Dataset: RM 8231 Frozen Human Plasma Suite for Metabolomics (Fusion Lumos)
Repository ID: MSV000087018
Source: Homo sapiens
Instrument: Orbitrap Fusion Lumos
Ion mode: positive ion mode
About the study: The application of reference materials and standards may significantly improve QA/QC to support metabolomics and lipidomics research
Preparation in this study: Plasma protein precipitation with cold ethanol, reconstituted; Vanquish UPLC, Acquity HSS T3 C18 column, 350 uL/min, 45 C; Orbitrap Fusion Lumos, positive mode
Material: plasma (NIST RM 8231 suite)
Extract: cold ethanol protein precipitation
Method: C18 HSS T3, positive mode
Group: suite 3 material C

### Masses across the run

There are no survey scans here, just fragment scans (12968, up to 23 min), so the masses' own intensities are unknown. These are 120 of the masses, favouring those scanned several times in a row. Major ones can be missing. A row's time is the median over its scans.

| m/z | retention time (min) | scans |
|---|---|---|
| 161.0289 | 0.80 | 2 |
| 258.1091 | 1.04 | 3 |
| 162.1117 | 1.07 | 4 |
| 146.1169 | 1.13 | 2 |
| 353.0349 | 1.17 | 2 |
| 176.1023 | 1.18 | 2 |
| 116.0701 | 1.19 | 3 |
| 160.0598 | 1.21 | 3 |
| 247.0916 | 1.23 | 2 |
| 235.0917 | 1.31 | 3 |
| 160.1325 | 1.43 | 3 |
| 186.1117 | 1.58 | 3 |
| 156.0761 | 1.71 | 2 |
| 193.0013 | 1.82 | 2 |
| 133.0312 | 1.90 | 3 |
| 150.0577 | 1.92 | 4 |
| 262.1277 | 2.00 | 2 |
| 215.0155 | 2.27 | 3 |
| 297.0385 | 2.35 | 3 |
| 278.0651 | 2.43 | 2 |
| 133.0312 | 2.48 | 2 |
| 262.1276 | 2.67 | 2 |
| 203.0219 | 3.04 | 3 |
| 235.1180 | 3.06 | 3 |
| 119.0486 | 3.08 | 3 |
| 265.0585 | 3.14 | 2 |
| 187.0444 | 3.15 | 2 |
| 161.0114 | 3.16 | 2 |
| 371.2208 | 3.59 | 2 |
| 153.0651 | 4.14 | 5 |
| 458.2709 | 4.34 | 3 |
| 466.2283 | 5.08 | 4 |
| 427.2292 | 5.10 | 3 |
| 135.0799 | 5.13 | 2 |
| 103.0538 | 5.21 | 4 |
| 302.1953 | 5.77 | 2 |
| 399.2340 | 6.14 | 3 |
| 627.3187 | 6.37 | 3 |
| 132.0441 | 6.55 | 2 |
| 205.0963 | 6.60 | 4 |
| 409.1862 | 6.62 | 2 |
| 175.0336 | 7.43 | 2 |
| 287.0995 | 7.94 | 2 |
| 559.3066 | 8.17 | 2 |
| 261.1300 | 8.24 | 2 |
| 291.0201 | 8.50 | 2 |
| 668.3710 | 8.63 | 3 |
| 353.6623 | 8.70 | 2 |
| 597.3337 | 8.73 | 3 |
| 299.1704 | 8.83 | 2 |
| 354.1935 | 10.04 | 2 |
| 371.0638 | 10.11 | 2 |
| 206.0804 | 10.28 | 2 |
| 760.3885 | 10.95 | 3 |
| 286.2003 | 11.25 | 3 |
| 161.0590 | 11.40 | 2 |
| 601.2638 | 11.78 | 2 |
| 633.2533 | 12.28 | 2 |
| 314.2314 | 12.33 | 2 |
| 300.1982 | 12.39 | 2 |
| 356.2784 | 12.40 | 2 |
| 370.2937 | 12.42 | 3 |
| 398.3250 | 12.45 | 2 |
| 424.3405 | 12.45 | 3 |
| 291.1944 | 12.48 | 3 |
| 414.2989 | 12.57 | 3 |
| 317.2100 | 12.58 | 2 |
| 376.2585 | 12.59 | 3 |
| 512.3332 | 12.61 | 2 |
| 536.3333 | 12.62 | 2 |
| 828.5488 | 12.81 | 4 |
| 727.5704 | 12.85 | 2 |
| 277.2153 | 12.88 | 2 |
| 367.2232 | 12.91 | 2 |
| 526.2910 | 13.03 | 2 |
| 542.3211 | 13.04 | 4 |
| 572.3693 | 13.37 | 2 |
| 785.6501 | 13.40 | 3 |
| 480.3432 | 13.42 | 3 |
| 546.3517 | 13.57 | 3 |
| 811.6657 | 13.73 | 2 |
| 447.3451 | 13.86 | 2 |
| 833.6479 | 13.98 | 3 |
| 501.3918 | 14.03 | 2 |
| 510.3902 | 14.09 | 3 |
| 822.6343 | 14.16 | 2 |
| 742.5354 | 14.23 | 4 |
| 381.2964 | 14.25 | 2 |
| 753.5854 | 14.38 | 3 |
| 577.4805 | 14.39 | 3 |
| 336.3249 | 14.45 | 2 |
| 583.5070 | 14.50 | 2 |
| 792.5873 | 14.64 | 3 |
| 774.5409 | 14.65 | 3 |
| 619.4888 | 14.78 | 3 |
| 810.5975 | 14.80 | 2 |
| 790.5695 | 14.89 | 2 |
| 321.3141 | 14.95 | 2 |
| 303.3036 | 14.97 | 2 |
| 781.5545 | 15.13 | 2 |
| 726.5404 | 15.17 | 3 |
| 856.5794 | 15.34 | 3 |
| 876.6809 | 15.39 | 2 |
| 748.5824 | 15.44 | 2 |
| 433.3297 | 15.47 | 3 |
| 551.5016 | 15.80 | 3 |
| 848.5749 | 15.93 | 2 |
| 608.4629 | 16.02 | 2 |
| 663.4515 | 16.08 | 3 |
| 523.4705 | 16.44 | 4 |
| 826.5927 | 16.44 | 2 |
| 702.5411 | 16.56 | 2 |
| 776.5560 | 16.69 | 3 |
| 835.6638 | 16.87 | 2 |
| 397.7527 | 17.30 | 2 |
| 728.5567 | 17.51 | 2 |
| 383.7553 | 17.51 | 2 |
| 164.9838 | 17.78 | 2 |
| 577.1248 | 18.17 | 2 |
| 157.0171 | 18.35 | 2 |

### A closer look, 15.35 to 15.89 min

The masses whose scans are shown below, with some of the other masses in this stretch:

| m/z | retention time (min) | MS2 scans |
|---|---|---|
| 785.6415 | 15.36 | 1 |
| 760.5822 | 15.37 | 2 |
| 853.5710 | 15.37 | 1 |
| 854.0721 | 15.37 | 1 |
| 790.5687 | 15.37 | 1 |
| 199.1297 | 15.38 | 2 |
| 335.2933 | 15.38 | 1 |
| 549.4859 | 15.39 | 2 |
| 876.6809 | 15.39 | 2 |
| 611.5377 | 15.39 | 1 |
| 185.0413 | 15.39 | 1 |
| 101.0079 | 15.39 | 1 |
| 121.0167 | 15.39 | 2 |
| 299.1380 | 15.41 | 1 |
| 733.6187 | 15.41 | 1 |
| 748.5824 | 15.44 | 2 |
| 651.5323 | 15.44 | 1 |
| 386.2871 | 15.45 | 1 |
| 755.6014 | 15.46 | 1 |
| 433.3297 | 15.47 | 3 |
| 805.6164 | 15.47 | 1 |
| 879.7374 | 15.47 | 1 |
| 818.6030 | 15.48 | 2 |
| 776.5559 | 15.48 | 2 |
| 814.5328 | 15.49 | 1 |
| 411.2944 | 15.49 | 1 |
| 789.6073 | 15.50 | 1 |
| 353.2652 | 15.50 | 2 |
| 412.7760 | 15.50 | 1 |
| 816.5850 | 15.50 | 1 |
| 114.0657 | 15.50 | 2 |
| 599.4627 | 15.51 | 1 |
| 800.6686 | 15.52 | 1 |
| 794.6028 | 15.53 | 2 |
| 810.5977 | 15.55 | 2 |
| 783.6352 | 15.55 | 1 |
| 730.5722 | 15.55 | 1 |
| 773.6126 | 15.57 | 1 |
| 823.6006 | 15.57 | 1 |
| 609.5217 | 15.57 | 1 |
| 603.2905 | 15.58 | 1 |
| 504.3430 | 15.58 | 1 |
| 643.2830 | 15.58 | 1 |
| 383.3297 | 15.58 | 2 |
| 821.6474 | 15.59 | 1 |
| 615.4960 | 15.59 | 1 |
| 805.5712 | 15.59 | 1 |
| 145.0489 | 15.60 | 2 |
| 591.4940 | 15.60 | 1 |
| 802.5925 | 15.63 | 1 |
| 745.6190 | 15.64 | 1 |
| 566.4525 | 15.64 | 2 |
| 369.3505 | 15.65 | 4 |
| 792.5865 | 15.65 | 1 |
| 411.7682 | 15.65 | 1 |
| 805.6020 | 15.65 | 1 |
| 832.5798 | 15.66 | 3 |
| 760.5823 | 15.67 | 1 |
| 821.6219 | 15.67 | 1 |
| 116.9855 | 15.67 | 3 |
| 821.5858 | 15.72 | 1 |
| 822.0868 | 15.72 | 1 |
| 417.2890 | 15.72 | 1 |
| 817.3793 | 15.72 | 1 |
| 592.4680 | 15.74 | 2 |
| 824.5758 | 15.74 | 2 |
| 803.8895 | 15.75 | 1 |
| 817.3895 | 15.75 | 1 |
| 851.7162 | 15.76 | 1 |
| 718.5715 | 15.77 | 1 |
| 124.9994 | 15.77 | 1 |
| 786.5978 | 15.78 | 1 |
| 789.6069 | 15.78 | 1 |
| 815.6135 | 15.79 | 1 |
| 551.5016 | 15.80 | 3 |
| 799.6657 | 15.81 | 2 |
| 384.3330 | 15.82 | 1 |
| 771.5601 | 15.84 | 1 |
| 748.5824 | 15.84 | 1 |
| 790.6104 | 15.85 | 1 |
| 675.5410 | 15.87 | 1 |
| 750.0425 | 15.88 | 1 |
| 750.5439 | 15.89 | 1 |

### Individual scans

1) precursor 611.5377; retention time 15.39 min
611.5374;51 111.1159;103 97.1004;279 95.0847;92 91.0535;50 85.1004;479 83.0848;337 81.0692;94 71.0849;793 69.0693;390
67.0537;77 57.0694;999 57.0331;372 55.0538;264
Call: The ion is best explained as C41H71O3+.
Peak assignments: 55.0538 C4H7+; 57.0331 C3H5O+; 57.0694 C4H9+; 67.0537 C5H7+; 69.0693 C5H9+; 71.0849 C5H11+; 81.0692 C6H9+; 83.0848 C6H11+; 85.1004 C6H13+; 91.0535 C7H7+; 95.0847 C7H11+; 97.1004 C7H13+; 111.1159 C8H15+; 611.5374 C41H71O3+ (precursor)

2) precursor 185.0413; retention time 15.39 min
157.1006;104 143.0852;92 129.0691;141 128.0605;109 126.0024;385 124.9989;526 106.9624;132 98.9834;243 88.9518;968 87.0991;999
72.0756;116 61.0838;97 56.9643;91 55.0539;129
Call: Tentative composition C6H10NaO5+. The call may need more than this one scan. Much of the strong signal is not assigned to this ion.

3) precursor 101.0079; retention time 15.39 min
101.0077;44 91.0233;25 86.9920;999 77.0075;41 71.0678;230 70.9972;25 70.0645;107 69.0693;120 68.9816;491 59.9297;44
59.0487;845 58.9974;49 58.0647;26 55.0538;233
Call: Reads as magnesium adduct ion (MgC2H5O3+). (p = 0.97)

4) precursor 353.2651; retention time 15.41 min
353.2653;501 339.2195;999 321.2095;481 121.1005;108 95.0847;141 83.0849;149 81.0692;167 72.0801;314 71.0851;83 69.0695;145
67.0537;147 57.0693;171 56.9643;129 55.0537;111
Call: Tentative composition C19H38NaO4+. A better scan would help confirm this.

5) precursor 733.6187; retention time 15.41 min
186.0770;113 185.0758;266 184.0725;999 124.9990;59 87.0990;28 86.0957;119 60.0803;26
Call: Level 3: SM 36:0;O2 | C41H85N2O6P | [M+H]+.
Peak assignments: 86.0957 C5H12N+; 124.9990 C2H6O4P+; 184.0725 C5H15NO4P+

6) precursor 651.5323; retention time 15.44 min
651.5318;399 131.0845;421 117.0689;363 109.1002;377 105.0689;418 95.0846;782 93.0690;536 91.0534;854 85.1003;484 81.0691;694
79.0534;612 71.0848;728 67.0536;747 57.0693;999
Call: Tentative composition C43H71O4+.
Peak assignments: 57.0693 C4H9+; 67.0536 C5H7+; 71.0848 C5H11+; 79.0534 C6H7+; 81.0691 C6H9+; 85.1003 C6H13+; 91.0534 C7H7+; 93.0690 C7H9+; 95.0846 C7H11+; 105.0689 C8H9+; 109.1002 C8H13+; 117.0689 C9H9+; 131.0845 C10H11+; 651.5318 C43H71O4+ (precursor)

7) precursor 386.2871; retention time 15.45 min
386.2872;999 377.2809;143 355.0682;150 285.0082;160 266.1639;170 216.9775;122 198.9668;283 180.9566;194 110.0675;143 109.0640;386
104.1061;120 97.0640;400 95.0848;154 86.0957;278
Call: Tentative composition C21H40NO5+.

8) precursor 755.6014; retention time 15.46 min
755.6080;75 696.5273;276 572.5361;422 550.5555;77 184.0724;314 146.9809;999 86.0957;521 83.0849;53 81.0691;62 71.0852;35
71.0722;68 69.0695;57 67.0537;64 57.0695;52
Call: Elutes with scan 5, and the two masses fit one molecule, C41H85N2O6P, as [M+H]+ there and [M+Na]+ here. So this ion is probably C41H85N2NaO6P+.
Peak assignments: 57.0695 C4H9+; 67.0537 C5H7+; 69.0695 C5H9+; 81.0691 C6H9+; 83.0849 C6H11+; 86.0957 C5H12N+; 146.9809 C2H5NaO4P+; 572.5361 C38H70NO2+; 696.5273 C38H76NNaO6P+ (loss of C3H9N)

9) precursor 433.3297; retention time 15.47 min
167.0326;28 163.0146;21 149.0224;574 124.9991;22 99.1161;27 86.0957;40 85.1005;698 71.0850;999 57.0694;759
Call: Ion formula C27H45O4+; adduct and structure open. (p = 1.00). Class: Benzene and substituted derivatives.
Peak assignments: 57.0694 C4H9+; 71.0850 C5H11+; 85.1005 C6H13+; 149.0224 C8H5O3+

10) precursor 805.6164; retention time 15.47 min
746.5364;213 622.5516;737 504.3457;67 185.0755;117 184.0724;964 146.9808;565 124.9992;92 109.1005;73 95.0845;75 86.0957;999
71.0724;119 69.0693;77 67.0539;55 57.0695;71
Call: Ion formula C45H87N2NaO6P+; adduct and structure open. (p = 0.99).
Peak assignments: 57.0695 C4H9+; 67.0539 C5H7+; 69.0693 C5H9+; 86.0957 C5H12N+; 95.0845 C7H11+; 109.1005 C8H13+; 146.9808 C2H5NaO4P+; 622.5516 C42H72NO2+

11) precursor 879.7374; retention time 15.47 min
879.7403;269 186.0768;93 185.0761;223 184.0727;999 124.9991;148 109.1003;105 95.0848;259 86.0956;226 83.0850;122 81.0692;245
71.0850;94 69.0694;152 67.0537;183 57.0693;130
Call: Small ions: 109.1003 C8H13+, 95.0848 C7H11+, 86.0956 C5H12N+, 83.0850 C6H11+, 81.0692 C6H9+, 71.0850 C5H11+, 69.0694 C5H9+, 67.0537 C5H7+, 57.0693 C4H9+. No formula scored well. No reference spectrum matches.

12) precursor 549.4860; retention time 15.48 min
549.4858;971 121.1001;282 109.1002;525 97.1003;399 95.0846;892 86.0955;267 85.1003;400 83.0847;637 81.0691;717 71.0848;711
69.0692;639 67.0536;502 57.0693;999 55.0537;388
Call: Small ions: 121.1001 C9H13+, 109.1002 C8H13+, 97.1003 C7H13+, 95.0846 C7H11+, 86.0955 C5H12N+, 85.1003 C6H13+, 83.0847 C6H11+, 81.0691 C6H9+, 71.0848 C5H11+, 69.0692 C5H9+, 67.0536 C5H7+, 57.0693 C4H9+, 55.0537 C4H7+. No formula scored well. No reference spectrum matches.

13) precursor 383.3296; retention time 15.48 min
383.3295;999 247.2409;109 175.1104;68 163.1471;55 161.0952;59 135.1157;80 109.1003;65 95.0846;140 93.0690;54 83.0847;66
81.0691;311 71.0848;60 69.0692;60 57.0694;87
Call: [M+H]+ of C27H42O; a weak lead is 3,5-cholestadien-7-one, CC(C)CCCC(C)C1CCC2C3C(=O)C=C4C=CCCC4(C)C3CCC12C or something close to it. (p = 0.51). Class: Steroids and steroid derivatives.
Possible structures for C27H42O [M+H]+ (probability): 41% 3,5-cholestadien-7-one, CC(C)CCCC(C)C1CCC2C3C(=O)C=C4C=CCCC4(C)C3CCC12C; 20% CC(C)CCCC(C)C1CCC2C3=CC=C4CC(=O)CCC4(C)C3CCC21C; 6% CC(C)CCCC(C)C1CCC2C3=CC(=O)C4CC=CCC4(C)C3CCC21C; 33% something else
Peak assignments: 57.0694 C4H9+; 69.0692 C5H9+; 71.0848 C5H11+; 81.0691 C6H9+; 83.0847 C6H11+; 93.0690 C7H9+; 95.0846 C7H11+; 109.1003 C8H13+; 135.1157 C10H15+; 161.0952 C11H13O+; 163.1471 C12H19+; 175.1104 C12H15O+; 247.2409 C18H31+; 383.3295 C27H43O+ (precursor)

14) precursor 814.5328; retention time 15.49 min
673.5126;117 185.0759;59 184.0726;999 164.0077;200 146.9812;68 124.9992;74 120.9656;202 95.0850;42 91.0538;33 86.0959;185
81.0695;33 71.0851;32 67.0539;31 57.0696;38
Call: Ion formula C45H78NNaO8P+; adduct and structure open. (p = 0.91). Class: Glycerophospholipids. A better scan would help confirm this.
Peak assignments: 86.0959 C5H12N+; 95.0850 C7H11+; 146.9812 C2H5NaO4P+; 164.0077 C2H8NNaO4P+

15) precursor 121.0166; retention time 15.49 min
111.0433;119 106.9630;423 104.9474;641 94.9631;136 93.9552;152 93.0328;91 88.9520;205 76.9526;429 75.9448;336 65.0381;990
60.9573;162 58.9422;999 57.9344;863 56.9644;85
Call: Reads as inorganic or metal-containing ion. (p = 0.80)

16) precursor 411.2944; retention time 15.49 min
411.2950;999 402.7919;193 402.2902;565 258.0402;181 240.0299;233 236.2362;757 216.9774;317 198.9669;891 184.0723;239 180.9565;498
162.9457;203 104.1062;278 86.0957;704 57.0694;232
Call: Small ions: 104.1062 C5H14NO+, 86.0957 C5H12N+, 57.0694 C4H9+. Often a marker: 104.1062 (choline); isomers are possible. No formula scored well. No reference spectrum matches.

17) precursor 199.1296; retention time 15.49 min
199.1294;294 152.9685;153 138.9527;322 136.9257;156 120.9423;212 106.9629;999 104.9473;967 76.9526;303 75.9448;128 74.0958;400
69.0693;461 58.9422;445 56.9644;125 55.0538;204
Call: Small ions: 74.0958 C4H12N+. No formula scored well. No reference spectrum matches.

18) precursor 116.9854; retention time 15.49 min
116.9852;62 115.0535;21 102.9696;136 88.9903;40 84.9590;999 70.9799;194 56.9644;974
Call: Reads as inorganic or metal-containing ion. (p = 0.80)

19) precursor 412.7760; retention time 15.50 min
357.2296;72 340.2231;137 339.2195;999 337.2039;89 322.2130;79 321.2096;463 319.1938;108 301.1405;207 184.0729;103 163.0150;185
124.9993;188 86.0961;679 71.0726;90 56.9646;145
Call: Small ions: 86.0961 C5H12N+. No formula scored well. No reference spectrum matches.

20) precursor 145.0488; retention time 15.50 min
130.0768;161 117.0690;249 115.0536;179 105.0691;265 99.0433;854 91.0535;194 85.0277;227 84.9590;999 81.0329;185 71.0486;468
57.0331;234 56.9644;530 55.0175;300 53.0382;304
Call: Ion formula C6H9O4+; adduct and structure open. (p = 0.99).
Peak assignments: 53.0382 C4H5+ (loss of C2H4O4); 55.0175 C3H3O+ (loss of C3H6O3); 57.0331 C3H5O+ (loss of C3H4O3); 71.0486 C4H7O+ (loss of C2H2O3); 81.0329 C5H5O+ (loss of CH2O2 + H2O); 85.0277 C4H5O2+ (loss of C2H4O2); 99.0433 C5H7O2+ (loss of CH2O2)

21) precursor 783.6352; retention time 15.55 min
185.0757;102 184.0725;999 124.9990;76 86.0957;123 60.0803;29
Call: SM 40:3;O2, C45H87N2O6P, [M+H]+; sphingomyelin by its class-specific fragments.
Peak assignments: 86.0957 C5H12N+; 124.9990 C2H6O4P+; 184.0725 C5H15NO4P+

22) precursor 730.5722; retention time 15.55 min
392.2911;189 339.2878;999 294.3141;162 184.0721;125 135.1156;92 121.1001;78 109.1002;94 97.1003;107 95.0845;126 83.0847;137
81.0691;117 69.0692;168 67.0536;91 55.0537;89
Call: Ion formula C41H81NO7P+; adduct and structure open. (p = 1.00). Class: Glycerophospholipids.
Peak assignments: 55.0537 C4H7+; 67.0536 C5H7+; 69.0692 C5H9+; 81.0691 C6H9+; 83.0847 C6H11+; 95.0845 C7H11+; 97.1003 C7H13+; 109.1002 C8H13+; 121.1001 C9H13+; 135.1156 C10H15+; 184.0721 C5H15NO4P+; 294.3141 C20H40N+; 339.2878 C21H39O3+; 392.2911 C27H38NO+

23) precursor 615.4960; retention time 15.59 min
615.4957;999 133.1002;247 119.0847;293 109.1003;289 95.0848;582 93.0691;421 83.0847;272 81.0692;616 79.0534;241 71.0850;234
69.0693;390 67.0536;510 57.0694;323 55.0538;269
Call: C39H67O5+; most likely C39H66O5 as [M+H]+. No structure assigned. (p = 0.94). Class: Glycerolipids.
Peak assignments: 55.0538 C4H7+; 57.0694 C4H9+; 67.0536 C5H7+; 69.0693 C5H9+; 71.0850 C5H11+; 79.0534 C6H7+; 81.0692 C6H9+; 83.0847 C6H11+; 93.0691 C7H9+; 95.0848 C7H11+; 109.1003 C8H13+; 119.0847 C9H11+; 133.1002 C10H13+; 615.4957 C39H67O5+ (precursor)

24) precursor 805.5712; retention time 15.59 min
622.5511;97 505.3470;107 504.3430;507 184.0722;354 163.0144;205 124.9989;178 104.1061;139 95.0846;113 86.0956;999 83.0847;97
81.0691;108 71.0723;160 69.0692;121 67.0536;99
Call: Small ions: 104.1061 C5H14NO+, 95.0846 C7H11+, 86.0956 C5H12N+, 83.0847 C6H11+, 81.0691 C6H9+, 69.0692 C5H9+, 67.0536 C5H7+. No formula scored well. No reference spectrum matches.

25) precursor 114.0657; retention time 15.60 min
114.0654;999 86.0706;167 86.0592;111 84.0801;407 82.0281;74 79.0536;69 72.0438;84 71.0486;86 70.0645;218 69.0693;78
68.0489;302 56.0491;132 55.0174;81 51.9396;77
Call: C4H8N3O+; most likely C4H7N3O as [M+H]+. No structure assigned.

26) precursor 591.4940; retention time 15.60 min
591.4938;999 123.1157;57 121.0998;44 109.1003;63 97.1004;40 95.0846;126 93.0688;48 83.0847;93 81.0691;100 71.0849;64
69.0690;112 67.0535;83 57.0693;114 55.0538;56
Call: C35H68NaO5+; most likely C35H68O5 as [M+Na]+. No structure assigned. (p = 0.76).
Peak assignments: 55.0538 C4H7+; 57.0693 C4H9+; 67.0535 C5H7+; 69.0690 C5H9+; 71.0849 C5H11+; 81.0691 C6H9+; 83.0847 C6H11+; 93.0688 C7H9+; 95.0846 C7H11+; 97.1004 C7H13+; 109.1003 C8H13+; 121.0998 C9H13+; 123.1157 C9H15+; 591.4938 C35H68NaO5+ (precursor)

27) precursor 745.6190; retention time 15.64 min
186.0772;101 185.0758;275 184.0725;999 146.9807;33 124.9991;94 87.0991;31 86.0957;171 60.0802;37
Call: C42H86N2O6P+; most likely C42H85N2O6P as [M+H]+. No structure assigned. (p = 0.95).
Peak assignments: 86.0957 C5H12N+; 124.9991 C2H6O4P+; 184.0725 C5H15NO4P+

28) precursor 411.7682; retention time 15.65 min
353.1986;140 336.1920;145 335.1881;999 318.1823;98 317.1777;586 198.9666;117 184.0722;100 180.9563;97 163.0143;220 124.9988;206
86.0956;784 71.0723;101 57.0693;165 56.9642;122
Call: Small ions: 86.0956 C5H12N+, 57.0693 C4H9+. No formula scored well. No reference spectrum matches.

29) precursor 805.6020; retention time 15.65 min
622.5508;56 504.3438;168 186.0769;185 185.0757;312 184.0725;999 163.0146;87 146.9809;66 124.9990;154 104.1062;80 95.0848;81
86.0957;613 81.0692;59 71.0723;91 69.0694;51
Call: Small ions: 104.1062 C5H14NO+, 95.0848 C7H11+, 86.0957 C5H12N+, 81.0692 C6H9+, 69.0694 C5H9+. No formula scored well. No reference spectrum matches.

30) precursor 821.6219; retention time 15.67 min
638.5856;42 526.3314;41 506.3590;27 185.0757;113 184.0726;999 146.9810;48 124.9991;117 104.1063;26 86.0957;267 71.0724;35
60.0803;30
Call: Likely the lipid PC O-40:6 (C48H86NO7P, [M+H]+). What was isolated is the M+1 isotope of that ion. (p = 0.79)

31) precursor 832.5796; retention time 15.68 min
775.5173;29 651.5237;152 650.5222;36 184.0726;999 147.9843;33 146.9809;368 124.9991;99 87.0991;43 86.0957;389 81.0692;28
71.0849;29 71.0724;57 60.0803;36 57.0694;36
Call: Tentative composition C46H84NNaO8P+. (p = 0.81).
Peak assignments: 86.0957 C5H12N+; 146.9809 C2H5NaO4P+

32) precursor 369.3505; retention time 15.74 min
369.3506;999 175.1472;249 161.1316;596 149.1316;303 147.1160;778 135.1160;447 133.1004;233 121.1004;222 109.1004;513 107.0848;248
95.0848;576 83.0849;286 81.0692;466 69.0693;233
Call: Ion formula C27H45+; adduct and structure open. (p = 1.00). Class: Steroids and steroid derivatives.
Peak assignments: 69.0693 C5H9+; 81.0692 C6H9+; 83.0849 C6H11+; 95.0848 C7H11+; 107.0848 C8H11+; 109.1004 C8H13+; 121.1004 C9H13+; 133.1004 C10H13+; 135.1160 C10H15+; 147.1160 C11H15+; 149.1316 C11H17+; 161.1316 C12H17+; 175.1472 C13H19+; 369.3506 C27H45+ (precursor)

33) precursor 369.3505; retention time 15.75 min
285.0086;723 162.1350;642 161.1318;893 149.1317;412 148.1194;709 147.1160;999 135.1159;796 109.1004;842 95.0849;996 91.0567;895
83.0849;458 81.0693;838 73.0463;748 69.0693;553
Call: Ion formula C27H45+; adduct and structure open. (p = 0.99). Class: Steroids and steroid derivatives.
Peak assignments: 69.0693 C5H9+; 81.0693 C6H9+; 83.0849 C6H11+; 95.0849 C7H11+; 109.1004 C8H13+; 135.1159 C10H15+; 147.1160 C11H15+; 149.1317 C11H17+; 161.1318 C12H17+

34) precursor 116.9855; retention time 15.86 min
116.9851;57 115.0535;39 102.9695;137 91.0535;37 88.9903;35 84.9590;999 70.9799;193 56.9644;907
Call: Reads as inorganic or metal-containing ion. (p = 0.80)

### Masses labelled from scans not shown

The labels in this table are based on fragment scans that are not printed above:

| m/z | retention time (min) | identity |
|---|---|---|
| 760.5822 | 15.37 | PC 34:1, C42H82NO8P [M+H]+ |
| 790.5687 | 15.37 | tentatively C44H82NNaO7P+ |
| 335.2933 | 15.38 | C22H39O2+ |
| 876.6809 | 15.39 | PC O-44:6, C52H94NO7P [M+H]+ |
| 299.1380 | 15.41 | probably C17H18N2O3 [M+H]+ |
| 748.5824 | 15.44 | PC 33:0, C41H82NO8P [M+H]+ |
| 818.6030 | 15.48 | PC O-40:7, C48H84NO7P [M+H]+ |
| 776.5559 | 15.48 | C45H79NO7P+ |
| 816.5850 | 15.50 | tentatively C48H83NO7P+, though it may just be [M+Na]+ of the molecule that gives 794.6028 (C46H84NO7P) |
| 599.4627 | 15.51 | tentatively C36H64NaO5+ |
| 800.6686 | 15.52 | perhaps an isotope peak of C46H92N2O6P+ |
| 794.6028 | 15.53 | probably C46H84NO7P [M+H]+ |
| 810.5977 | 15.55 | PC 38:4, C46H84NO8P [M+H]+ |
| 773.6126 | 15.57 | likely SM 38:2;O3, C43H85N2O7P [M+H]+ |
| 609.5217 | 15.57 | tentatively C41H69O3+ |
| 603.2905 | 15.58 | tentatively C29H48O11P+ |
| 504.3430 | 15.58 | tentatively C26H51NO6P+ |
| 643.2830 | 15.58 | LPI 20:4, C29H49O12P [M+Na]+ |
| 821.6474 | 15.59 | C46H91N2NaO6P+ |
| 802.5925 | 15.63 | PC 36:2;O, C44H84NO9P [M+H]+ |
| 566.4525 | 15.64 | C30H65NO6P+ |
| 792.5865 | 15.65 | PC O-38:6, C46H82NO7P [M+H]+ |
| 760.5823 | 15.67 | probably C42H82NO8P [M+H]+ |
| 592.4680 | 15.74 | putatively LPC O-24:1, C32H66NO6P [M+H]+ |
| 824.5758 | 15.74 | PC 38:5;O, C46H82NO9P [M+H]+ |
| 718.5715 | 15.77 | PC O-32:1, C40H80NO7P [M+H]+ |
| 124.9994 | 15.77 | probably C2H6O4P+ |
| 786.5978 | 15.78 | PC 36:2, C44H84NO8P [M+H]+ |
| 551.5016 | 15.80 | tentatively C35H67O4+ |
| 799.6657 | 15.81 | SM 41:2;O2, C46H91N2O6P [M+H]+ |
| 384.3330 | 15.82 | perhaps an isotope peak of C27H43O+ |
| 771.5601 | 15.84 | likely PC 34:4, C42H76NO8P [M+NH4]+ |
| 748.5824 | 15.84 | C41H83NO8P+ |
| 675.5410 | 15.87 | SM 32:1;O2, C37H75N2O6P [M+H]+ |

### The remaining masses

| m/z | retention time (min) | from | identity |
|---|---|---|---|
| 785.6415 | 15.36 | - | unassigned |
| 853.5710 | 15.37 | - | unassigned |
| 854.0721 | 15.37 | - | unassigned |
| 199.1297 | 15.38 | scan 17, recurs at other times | unassigned (perhaps background, or a peak's tail) |
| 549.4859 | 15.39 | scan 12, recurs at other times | unassigned (perhaps background, or a peak's tail) |
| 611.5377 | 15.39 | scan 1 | C41H71O3+ |
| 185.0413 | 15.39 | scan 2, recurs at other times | tentatively C6H10NaO5+ (the spectrum may be mixed) (perhaps background, or a peak's tail) |
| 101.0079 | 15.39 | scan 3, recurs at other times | probably a magnesium adduct ion (perhaps background, or a peak's tail) |
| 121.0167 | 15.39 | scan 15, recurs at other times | probably an inorganic or metal-containing ion (perhaps background, or a peak's tail) |
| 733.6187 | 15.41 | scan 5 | SM 36:0;O2, C41H85N2O6P [M+H]+ |
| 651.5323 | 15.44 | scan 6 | tentatively C43H71O4+ |
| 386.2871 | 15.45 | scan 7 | tentatively C21H40NO5+ |
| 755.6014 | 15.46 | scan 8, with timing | probably [M+Na]+ of the molecule that gives 733.6187 (SM 36:0;O2) |
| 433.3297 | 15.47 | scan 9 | C27H45O4+ |
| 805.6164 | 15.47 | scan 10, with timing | probably [M+Na]+ of the molecule that gives 783.6352 (SM 40:3;O2) |
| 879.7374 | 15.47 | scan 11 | unassigned |
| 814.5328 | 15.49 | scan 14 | probably C45H78NNaO8P+ |
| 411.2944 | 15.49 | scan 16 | unassigned |
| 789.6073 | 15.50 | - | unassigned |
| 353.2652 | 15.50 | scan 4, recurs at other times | tentatively C19H38NaO4+ (perhaps background, or a peak's tail) |
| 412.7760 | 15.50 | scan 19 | unassigned |
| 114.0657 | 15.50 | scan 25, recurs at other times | probably C4H7N3O [M+H]+ (perhaps background, or a peak's tail) |
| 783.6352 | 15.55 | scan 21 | SM 40:3;O2, C45H87N2O6P [M+H]+ |
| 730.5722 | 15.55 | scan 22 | C41H81NO7P+ |
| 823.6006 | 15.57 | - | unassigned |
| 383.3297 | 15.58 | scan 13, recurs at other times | tentatively 3,5-cholestadien-7-one or an isomer, C27H42O [M+H]+ (perhaps background, or a peak's tail) |
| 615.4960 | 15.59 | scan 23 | probably C39H66O5 [M+H]+ |
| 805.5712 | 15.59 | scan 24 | unassigned |
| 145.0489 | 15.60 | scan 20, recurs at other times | C6H9O4+ (perhaps background, or a peak's tail) |
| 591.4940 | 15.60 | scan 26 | probably C35H68O5 [M+Na]+ |
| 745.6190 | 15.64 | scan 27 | probably C42H85N2O6P [M+H]+ |
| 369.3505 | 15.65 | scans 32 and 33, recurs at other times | C27H45+ (perhaps background, or a peak's tail) |
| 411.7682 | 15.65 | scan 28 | unassigned |
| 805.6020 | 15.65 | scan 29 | unassigned |
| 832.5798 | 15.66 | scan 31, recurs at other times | tentatively C46H84NNaO8P+ (perhaps background, or a peak's tail) |
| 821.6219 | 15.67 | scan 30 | perhaps an isotope peak of C48H87NO7P+ |
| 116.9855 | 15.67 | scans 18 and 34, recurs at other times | probably an inorganic or metal-containing ion (perhaps background, or a peak's tail) |
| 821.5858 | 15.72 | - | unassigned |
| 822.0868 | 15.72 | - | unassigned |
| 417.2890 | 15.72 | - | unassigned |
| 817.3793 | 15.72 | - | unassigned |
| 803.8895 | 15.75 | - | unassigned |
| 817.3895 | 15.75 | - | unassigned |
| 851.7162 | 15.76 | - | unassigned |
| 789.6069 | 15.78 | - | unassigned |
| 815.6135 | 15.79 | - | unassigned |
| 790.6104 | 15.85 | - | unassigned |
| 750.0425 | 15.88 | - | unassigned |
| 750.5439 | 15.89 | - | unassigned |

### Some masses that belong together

- At 15.41 min, 2 masses probably come from one molecule, SM 36:0;O2 (C41H85N2O6P): 733.6187 [M+H]+ and 755.6014 [M+Na]+.
- At 15.55 min, 2 masses probably come from one molecule, SM 40:3;O2 (C45H87N2O6P): 783.6352 [M+H]+ and 805.6164 [M+Na]+.